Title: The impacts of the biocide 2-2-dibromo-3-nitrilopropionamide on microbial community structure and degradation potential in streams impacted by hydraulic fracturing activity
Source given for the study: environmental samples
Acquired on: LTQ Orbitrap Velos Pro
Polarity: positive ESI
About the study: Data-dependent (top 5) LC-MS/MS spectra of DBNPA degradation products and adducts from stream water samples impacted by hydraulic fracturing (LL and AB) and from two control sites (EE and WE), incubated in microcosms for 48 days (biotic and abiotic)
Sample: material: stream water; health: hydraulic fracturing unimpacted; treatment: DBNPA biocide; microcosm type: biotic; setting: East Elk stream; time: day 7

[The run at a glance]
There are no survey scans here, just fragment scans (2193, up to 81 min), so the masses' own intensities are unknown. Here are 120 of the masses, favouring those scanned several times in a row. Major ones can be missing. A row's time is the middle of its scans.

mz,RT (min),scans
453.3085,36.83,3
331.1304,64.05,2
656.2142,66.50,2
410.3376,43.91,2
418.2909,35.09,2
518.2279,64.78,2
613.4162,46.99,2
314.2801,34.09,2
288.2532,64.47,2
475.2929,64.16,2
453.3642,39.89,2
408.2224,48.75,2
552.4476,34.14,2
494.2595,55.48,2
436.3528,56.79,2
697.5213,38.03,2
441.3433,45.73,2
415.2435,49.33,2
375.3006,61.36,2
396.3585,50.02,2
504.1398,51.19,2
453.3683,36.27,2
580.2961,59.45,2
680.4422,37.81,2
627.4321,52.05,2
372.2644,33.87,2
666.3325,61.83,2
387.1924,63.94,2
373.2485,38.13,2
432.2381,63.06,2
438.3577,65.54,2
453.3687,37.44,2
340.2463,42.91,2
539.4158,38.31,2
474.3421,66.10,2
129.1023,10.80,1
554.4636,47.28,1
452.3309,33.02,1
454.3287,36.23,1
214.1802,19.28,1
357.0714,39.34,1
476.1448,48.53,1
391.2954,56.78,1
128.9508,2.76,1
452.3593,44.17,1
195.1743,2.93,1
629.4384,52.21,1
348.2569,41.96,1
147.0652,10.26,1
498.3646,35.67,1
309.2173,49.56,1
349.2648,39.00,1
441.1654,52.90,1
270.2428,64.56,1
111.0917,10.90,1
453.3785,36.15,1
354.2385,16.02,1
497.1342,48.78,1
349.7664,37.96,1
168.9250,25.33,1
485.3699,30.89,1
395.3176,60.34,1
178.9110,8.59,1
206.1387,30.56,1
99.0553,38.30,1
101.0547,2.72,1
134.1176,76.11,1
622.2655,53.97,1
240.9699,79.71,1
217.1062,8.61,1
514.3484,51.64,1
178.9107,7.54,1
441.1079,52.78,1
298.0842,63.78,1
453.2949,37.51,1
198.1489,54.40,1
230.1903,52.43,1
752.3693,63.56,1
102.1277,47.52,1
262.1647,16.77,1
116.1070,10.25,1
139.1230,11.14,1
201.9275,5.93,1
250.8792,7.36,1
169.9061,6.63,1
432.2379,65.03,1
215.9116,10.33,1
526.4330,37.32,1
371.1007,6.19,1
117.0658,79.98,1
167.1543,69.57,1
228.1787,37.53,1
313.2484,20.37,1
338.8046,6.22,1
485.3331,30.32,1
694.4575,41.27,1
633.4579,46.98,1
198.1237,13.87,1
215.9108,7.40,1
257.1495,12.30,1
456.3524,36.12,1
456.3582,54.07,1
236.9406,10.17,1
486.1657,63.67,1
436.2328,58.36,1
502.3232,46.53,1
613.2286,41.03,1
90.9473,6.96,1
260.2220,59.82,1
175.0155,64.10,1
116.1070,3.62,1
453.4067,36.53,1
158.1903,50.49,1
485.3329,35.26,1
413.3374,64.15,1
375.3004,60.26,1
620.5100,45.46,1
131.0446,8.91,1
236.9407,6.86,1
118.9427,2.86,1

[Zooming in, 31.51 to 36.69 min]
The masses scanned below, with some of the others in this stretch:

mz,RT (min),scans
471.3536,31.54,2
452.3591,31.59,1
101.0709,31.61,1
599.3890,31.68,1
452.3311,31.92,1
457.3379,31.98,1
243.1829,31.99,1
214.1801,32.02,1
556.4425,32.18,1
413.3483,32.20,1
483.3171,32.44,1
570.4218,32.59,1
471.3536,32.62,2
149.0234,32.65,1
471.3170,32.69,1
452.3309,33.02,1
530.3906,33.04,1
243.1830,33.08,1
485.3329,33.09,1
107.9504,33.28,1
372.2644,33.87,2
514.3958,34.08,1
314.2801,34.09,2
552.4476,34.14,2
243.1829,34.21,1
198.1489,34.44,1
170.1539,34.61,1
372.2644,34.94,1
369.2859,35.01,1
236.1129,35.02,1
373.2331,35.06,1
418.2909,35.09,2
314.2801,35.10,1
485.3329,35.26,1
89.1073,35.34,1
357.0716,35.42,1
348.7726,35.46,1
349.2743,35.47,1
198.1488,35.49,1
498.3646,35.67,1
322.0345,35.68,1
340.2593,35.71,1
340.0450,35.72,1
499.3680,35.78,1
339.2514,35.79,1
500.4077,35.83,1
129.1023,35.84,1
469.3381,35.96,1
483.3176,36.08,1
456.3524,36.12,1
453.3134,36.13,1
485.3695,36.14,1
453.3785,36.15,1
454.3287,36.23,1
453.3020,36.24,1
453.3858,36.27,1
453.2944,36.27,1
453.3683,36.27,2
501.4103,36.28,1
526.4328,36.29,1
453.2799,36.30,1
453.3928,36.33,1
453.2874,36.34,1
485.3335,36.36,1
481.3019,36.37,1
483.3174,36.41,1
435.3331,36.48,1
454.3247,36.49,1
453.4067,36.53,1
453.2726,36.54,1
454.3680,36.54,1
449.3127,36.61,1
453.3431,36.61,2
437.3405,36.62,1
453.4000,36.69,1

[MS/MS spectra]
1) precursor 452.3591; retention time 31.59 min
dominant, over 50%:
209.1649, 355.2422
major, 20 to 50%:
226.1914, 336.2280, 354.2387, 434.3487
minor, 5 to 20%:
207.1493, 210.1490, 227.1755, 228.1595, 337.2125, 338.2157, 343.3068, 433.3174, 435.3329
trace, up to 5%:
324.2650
Neutral losses: NH3 to 435.3329, H2O to 434.3487. No formula scored well. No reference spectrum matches.

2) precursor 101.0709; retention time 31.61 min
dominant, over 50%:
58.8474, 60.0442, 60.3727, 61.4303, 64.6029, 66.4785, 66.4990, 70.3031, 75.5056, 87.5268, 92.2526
Ion formula probably C4H9N2O+. This ion alone may not settle the call. Much of the strong signal is not assigned to this ion.

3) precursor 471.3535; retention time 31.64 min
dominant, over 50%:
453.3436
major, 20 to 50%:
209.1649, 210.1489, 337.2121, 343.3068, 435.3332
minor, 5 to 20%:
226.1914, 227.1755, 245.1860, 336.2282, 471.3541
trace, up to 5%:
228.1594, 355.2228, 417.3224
C24H47N4O5+; most likely C24H46N4O5 as [M+H]+. No structure assigned.
Chance of each structure for C24H46N4O5 [M+H]+: NCCCCCCNC(=O)CCCCC(=O)NCCCCCCNC(=O)CCCCC(=O)O: 0.51 | something else: 0.49
Peak formulas, by exact mass: 209.1649: C12H21N2O+ | 210.1489: C12H20NO2+ | 226.1914: C12H24N3O+ | 227.1755: C12H23N2O2+ | 228.1594: C12H22NO3+ | 245.1860: C12H25N2O3+ | 336.2282: C20H32O4+• | 343.3068: C18H39N4O2+ | 355.2228: C18H31N2O5+ | 435.3332: C24H43N4O3+ | 453.3436: C24H45N4O4+ | 471.3541: C24H47N4O5+ (precursor)

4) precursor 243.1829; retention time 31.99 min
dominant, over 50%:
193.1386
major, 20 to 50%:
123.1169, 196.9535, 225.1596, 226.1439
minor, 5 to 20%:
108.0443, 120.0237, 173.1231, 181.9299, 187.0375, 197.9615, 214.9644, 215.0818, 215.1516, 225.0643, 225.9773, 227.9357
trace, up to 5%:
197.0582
Neutral losses: C2H4 to 215.1516. Low-mass fragments fit 123.1169 C9H15+. No formula scored well. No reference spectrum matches.

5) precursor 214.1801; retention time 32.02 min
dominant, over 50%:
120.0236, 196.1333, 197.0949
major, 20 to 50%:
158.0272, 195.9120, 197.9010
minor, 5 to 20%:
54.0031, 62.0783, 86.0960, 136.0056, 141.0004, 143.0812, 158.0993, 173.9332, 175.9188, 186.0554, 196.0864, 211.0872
Low-mass fragments fit 86.0960 C5H12N+. No formula scored well. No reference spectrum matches.

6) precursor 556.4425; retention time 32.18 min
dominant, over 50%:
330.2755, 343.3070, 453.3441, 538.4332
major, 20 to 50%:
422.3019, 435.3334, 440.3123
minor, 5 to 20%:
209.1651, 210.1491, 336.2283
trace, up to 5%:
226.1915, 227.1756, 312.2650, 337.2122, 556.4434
Neutral losses: H2O to 538.4332. No formula scored well. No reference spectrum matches.

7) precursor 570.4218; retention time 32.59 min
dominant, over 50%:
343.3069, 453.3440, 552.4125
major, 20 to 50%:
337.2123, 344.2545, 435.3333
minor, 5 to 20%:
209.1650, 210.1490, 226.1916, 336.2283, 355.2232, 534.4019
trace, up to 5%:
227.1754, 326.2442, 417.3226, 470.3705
Ion formula probably C29H56N5O6+.
Peak formulas, by exact mass: 209.1650: C12H21N2O+ | 210.1490: C12H20NO2+ | 226.1916: C12H24N3O+ | 227.1754: C12H23N2O2+ | 336.2283: C18H30N3O3+ | 337.2123: C18H29N2O4+ | 343.3069: C18H39N4O2+ | 344.2545: C17H34N3O4+ | 355.2232: C18H31N2O5+ | 435.3333: C24H43N4O3+ | 453.3440: C24H45N4O4+ | 470.3705: C24H48N5O4+ | 534.4019: C29H52N5O4+ | 552.4125: C29H54N5O5+

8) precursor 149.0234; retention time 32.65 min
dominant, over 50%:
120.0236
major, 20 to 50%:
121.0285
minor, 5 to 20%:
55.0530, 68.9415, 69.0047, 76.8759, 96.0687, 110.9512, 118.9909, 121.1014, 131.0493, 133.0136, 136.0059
Ion formula probably C8H5O3+. Much of the strong signal is not assigned to this ion.

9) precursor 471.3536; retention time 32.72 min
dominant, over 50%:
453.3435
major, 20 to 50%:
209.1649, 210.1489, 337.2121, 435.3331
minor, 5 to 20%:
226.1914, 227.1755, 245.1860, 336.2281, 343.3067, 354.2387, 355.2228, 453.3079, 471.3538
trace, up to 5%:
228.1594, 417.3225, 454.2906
C24H47N4O5+; most likely C24H46N4O5 as [M+H]+. No structure assigned.
Chance of each structure for C24H46N4O5 [M+H]+: NCCCCCCNC(=O)CCCCC(=O)NCCCCCCNC(=O)CCCCC(=O)O: 0.51 | something else: 0.49
Peak formulas, by exact mass: 209.1649: C12H21N2O+ | 210.1489: C12H20NO2+ | 226.1914: C12H24N3O+ | 227.1755: C12H23N2O2+ | 228.1594: C12H22NO3+ | 245.1860: C12H25N2O3+ | 336.2281: C20H32O4+• | 343.3067: C18H39N4O2+ | 354.2387: C18H32N3O4+ | 355.2228: C18H31N2O5+ | 435.3331: C24H43N4O3+ | 453.3435: C24H45N4O4+ | 471.3538: C24H47N4O5+ (precursor)

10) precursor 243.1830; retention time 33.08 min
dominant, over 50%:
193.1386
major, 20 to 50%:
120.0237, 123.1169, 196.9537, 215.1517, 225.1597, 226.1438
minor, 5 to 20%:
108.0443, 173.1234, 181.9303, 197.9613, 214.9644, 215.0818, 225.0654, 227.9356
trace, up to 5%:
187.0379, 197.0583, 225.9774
Neutral losses: C2H4 to 215.1517. Low-mass fragments fit 123.1169 C9H15+. No formula scored well. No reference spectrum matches.

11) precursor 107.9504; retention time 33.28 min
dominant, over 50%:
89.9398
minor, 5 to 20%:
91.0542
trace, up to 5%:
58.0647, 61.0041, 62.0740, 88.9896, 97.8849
Neutral losses: H2O to 89.9398. No formula scored well. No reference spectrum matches.

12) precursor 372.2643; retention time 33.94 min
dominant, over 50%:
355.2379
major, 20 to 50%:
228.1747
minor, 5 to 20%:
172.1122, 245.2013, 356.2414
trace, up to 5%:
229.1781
C22H34N3O2+; most likely C22H33N3O2 as [M+H]+. No structure assigned.
Peak formulas, by exact mass: 172.1122: C12H14N+ | 228.1747: C16H22N+ | 245.2013: C16H25N2+ | 355.2379: C22H31N2O2+

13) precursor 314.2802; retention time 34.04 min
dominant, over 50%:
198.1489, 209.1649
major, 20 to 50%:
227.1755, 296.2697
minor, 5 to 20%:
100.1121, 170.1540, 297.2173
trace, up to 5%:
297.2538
C17H36N3O2+; most likely C17H35N3O2 as [M+H]+. No structure assigned.
Chance of each structure for C17H35N3O2 [M+H]+: CCCCCNC(=O)CCCCC(=O)NCCCCCCN (in silico): 0.19 | something else: 0.81
Peak formulas, by exact mass: 100.1121: C6H14N+ | 170.1540: C10H20NO+ | 198.1489: C11H20NO2+ | 227.1755: C12H23N2O2+ | 296.2697: C17H34N3O+

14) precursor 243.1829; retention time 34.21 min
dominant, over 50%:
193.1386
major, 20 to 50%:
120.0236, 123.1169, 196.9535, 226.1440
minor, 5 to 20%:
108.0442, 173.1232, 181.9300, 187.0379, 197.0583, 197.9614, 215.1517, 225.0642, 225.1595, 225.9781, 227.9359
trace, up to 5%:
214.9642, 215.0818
Neutral losses: C2H4 to 215.1517. Low-mass fragments fit 123.1169 C9H15+. No formula scored well. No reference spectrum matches.

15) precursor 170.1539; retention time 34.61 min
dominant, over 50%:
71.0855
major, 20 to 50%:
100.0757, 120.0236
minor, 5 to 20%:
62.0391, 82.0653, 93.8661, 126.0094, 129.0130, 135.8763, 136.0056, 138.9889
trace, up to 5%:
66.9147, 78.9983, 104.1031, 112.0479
Low-mass fragments fit 82.0653 C5H8N+, 71.0855 C5H11+. No formula scored well. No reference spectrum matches.

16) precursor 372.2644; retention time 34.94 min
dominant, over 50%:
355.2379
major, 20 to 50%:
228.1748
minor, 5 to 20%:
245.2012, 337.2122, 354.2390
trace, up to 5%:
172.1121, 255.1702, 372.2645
C22H34N3O2+; most likely C22H33N3O2 as [M+H]+. No structure assigned.
Peak formulas, by exact mass: 228.1748: C16H22N+ | 245.2012: C16H25N2+ | 355.2379: C22H31N2O2+ | 372.2645: C22H34N3O2+ (precursor)

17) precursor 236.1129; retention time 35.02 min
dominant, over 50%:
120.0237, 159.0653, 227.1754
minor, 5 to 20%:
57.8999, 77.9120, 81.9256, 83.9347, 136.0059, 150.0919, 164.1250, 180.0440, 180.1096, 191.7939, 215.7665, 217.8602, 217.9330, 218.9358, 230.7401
Ion formula probably C9H18NO6+. Much of the strong signal is not assigned to this ion.

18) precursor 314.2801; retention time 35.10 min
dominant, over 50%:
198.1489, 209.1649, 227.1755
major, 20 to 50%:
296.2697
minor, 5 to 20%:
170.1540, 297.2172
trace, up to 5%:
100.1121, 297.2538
C17H36N3O2+; most likely C17H35N3O2 as [M+H]+. No structure assigned.
Chance of each structure for C17H35N3O2 [M+H]+: CCCCCNC(=O)CCCCC(=O)NCCCCCCN (in silico): 0.19 | something else: 0.81
Peak formulas, by exact mass: 100.1121: C6H14N+ | 170.1540: C10H20NO+ | 198.1489: C11H20NO2+ | 227.1755: C12H23N2O2+ | 296.2697: C17H34N3O+

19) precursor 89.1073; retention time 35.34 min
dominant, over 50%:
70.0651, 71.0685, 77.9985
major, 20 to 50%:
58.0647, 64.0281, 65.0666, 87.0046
Ion formula probably C4H13N2+. Much of the strong signal is not assigned to this ion.

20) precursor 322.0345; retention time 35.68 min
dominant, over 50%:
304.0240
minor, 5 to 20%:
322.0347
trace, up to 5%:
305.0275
Neutral losses: H2O to 304.0240. Tentative formulas, best first: C9H12N3O8S+ 0.25. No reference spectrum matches.

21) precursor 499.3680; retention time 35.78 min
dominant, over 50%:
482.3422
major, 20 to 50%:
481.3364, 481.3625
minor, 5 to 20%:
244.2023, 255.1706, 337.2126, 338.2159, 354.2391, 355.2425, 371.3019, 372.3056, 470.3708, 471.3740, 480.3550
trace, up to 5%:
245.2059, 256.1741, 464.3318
Neutral losses: NH3 to 482.3422, CO to 471.3740. Tentative formulas, best first: C26H51N4O3S+ 0.19. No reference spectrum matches.

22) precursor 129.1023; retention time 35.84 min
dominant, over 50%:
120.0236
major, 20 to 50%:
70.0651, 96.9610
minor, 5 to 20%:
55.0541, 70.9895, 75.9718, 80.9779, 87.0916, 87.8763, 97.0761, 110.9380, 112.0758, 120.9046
C6H13N2O+; most likely C6H12N2O as [M+H]+. No structure assigned. Much of the strong signal is not assigned to this ion.

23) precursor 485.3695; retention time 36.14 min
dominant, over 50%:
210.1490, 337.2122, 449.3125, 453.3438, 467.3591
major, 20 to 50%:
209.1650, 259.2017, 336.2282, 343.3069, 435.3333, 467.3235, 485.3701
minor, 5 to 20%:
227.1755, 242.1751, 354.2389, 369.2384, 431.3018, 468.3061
C25H49N4O5+; most likely C25H48N4O5 as [M+H]+. No structure assigned.
Peak formulas, by exact mass: 209.1650: C12H21N2O+ | 210.1490: C12H20NO2+ | 227.1755: C12H23N2O2+ | 242.1751: C13H24NO3+ | 259.2017: C13H27N2O3+ | 336.2282: C20H32O4+• | 343.3069: C18H39N4O2+ | 354.2389: C18H32N3O4+ | 369.2384: C19H33N2O5+ | 435.3333: C24H43N4O3+ | 453.3438: C24H45N4O4+ | 467.3591: C25H47N4O4+ | 485.3701: C25H49N4O5+ (precursor)

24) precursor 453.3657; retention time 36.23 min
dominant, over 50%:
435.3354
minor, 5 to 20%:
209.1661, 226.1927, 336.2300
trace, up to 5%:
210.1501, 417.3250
Tentative formulas, best first: C26H49N2O4+ 0.22. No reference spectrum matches.

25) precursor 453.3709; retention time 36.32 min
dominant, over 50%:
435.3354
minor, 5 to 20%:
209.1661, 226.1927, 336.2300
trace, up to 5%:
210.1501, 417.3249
Tentative formulas, best first: C26H49N2O4+ 0.10. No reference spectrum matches.

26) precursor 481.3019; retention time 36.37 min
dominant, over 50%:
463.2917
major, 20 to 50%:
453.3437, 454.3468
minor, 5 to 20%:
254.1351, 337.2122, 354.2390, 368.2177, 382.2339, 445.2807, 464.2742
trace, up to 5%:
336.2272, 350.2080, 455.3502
C24H41N4O6+; most likely C24H40N4O6 as [M+H]+. No structure assigned.
Peak formulas, by exact mass: 254.1351: C8H20N3O6+ | 337.2122: C18H29N2O4+ | 354.2390: C18H32N3O4+ | 368.2177: C18H30N3O5+ | 382.2339: C19H32N3O5+ | 445.2807: C24H37N4O4+ | 463.2917: C24H39N4O5+ | 464.2742: C24H38N3O6+

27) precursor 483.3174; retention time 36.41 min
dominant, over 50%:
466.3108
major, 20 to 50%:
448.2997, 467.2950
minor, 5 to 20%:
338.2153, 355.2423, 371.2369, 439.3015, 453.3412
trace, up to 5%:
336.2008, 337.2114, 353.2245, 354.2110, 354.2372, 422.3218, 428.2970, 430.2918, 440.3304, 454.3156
Ion formula probably C24H43N4O6+. A better scan would help confirm this.

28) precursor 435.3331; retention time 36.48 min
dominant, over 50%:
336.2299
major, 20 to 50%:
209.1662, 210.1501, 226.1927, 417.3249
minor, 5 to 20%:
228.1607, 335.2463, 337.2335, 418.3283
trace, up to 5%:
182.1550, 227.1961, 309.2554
Ion formula probably C24H43N4O3+. May be an in-source fragment.
Peak formulas, by exact mass: 209.1662: C12H21N2O+ | 210.1501: C12H20NO2+ | 228.1607: C12H22NO3+ | 336.2299: C18H30N3O3+ | 417.3249: C24H41N4O2+

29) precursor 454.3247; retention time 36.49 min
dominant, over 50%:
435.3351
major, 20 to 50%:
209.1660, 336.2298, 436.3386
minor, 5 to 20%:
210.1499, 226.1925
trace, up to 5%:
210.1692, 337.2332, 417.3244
Ion formula probably C24H44N3O5+. This ion alone may not settle the call. Much of the strong signal is not assigned to this ion.

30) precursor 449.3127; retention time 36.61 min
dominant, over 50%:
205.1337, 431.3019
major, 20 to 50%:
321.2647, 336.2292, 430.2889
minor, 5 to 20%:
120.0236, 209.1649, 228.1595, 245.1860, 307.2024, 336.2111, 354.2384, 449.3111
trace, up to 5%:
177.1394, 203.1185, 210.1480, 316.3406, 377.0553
Ion formula probably C24H41N4O4+.
Peak formulas, by exact mass: 177.1394: C11H17N2+ | 203.1185: C12H15N2O+ | 205.1337: C12H17N2O+ | 209.1649: C12H21N2O+ | 210.1480: C12H20NO2+ | 228.1595: C12H22NO3+ | 245.1860: C12H25N2O3+ | 307.2024: C17H27N2O3+ | 321.2647: C18H33N4O+ | 336.2292: C18H30N3O3+ | 354.2384: C18H32N3O4+ | 431.3019: C24H39N4O3+ | 449.3111: C24H41N4O4+ (precursor)

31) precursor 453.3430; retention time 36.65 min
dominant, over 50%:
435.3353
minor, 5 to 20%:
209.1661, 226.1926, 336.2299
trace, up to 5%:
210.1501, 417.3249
[M+H]+ of C24H44N4O4; best candidate, uncertain: O=C1CCCCC(=O)NCCCCCCNC(=O)CCCCC(=O)NCCCCCCN1. Likely class: Lactams.
Chance of each structure for C24H44N4O4 [M+H]+: O=C1CCCCC(=O)NCCCCCCNC(=O)CCCCC(=O)NCCCCCCN1: 0.64 | O=C1CCCCCNC(=O)CCCCCNC(=O)CCCCCNC(=O)CCCCCN1: 0.08 | something else: 0.28
Peak formulas, by exact mass: 209.1661: C12H21N2O+ | 435.3353: C24H43N4O3+

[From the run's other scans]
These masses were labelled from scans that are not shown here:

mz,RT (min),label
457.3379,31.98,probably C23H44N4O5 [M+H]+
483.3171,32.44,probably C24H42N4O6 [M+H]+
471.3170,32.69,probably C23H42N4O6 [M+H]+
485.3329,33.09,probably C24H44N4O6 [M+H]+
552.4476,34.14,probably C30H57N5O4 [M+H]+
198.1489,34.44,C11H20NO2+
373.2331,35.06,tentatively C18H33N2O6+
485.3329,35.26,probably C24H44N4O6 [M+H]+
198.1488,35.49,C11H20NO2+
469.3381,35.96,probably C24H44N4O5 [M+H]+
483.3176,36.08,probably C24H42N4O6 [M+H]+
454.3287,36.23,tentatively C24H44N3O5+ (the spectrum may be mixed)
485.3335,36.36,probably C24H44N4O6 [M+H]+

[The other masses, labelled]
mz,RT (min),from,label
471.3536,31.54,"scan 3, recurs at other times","probably C24H46N4O5 [M+H]+ (perhaps background, or a peak's tail)"
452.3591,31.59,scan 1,unknown
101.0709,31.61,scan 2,tentatively C4H9N2O+ (the spectrum may be mixed)
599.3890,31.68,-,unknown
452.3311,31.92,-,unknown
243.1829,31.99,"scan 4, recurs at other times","unknown (perhaps background, or a peak's tail)"
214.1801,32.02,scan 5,unknown
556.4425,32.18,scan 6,unknown
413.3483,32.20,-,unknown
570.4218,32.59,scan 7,tentatively C29H56N5O6+
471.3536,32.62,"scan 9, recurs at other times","probably C24H46N4O5 [M+H]+ (perhaps background, or a peak's tail)"
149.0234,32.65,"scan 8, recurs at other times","tentatively C8H5O3+ (the spectrum may be mixed) (perhaps background, or a peak's tail)"
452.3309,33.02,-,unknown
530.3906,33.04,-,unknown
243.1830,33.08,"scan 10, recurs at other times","unknown (perhaps background, or a peak's tail)"
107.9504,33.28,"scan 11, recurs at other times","unknown (perhaps background, or a peak's tail)"
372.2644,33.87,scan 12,probably C22H33N3O2 [M+H]+
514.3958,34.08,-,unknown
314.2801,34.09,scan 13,probably C17H35N3O2 [M+H]+
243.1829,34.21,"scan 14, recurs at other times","unknown (perhaps background, or a peak's tail)"
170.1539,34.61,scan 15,unknown
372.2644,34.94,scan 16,probably C22H33N3O2 [M+H]+
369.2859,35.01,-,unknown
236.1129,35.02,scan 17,tentatively C9H18NO6+ (the spectrum may be mixed)
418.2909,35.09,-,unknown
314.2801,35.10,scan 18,probably C17H35N3O2 [M+H]+
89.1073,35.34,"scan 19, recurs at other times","tentatively C4H13N2+ (the spectrum may be mixed) (perhaps background, or a peak's tail)"
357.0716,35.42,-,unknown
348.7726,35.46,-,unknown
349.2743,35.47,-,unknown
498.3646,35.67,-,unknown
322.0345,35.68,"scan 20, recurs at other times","unknown (perhaps background, or a peak's tail)"
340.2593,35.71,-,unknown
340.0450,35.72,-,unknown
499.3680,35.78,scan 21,unknown
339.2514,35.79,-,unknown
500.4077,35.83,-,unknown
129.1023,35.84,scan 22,probably C6H12N2O [M+H]+ (the spectrum may be mixed)
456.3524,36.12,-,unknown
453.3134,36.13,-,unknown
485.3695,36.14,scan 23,probably C25H48N4O5 [M+H]+
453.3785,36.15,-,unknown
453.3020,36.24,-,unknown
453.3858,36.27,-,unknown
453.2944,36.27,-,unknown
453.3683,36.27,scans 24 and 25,unknown
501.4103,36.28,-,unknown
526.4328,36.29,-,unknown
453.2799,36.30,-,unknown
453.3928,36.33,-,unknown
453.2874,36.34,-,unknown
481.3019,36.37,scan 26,probably C24H40N4O6 [M+H]+
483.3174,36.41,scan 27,tentatively C24H43N4O6+
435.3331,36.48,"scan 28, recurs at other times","tentatively C24H43N4O3+ (perhaps background, or a peak's tail)"
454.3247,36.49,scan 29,tentatively C24H44N3O5+ (the spectrum may be mixed)
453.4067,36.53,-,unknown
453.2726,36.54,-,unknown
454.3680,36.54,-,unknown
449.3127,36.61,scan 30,tentatively C24H41N4O4+
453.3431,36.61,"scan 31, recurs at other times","tentatively O=C1CCCCC(=O)NCCCCCCNC(=O)CCCCC(=O)NCCCCCCN1, C24H44N4O4 [M+H]+, usually a lab contaminant (perhaps background, or a peak's tail)"
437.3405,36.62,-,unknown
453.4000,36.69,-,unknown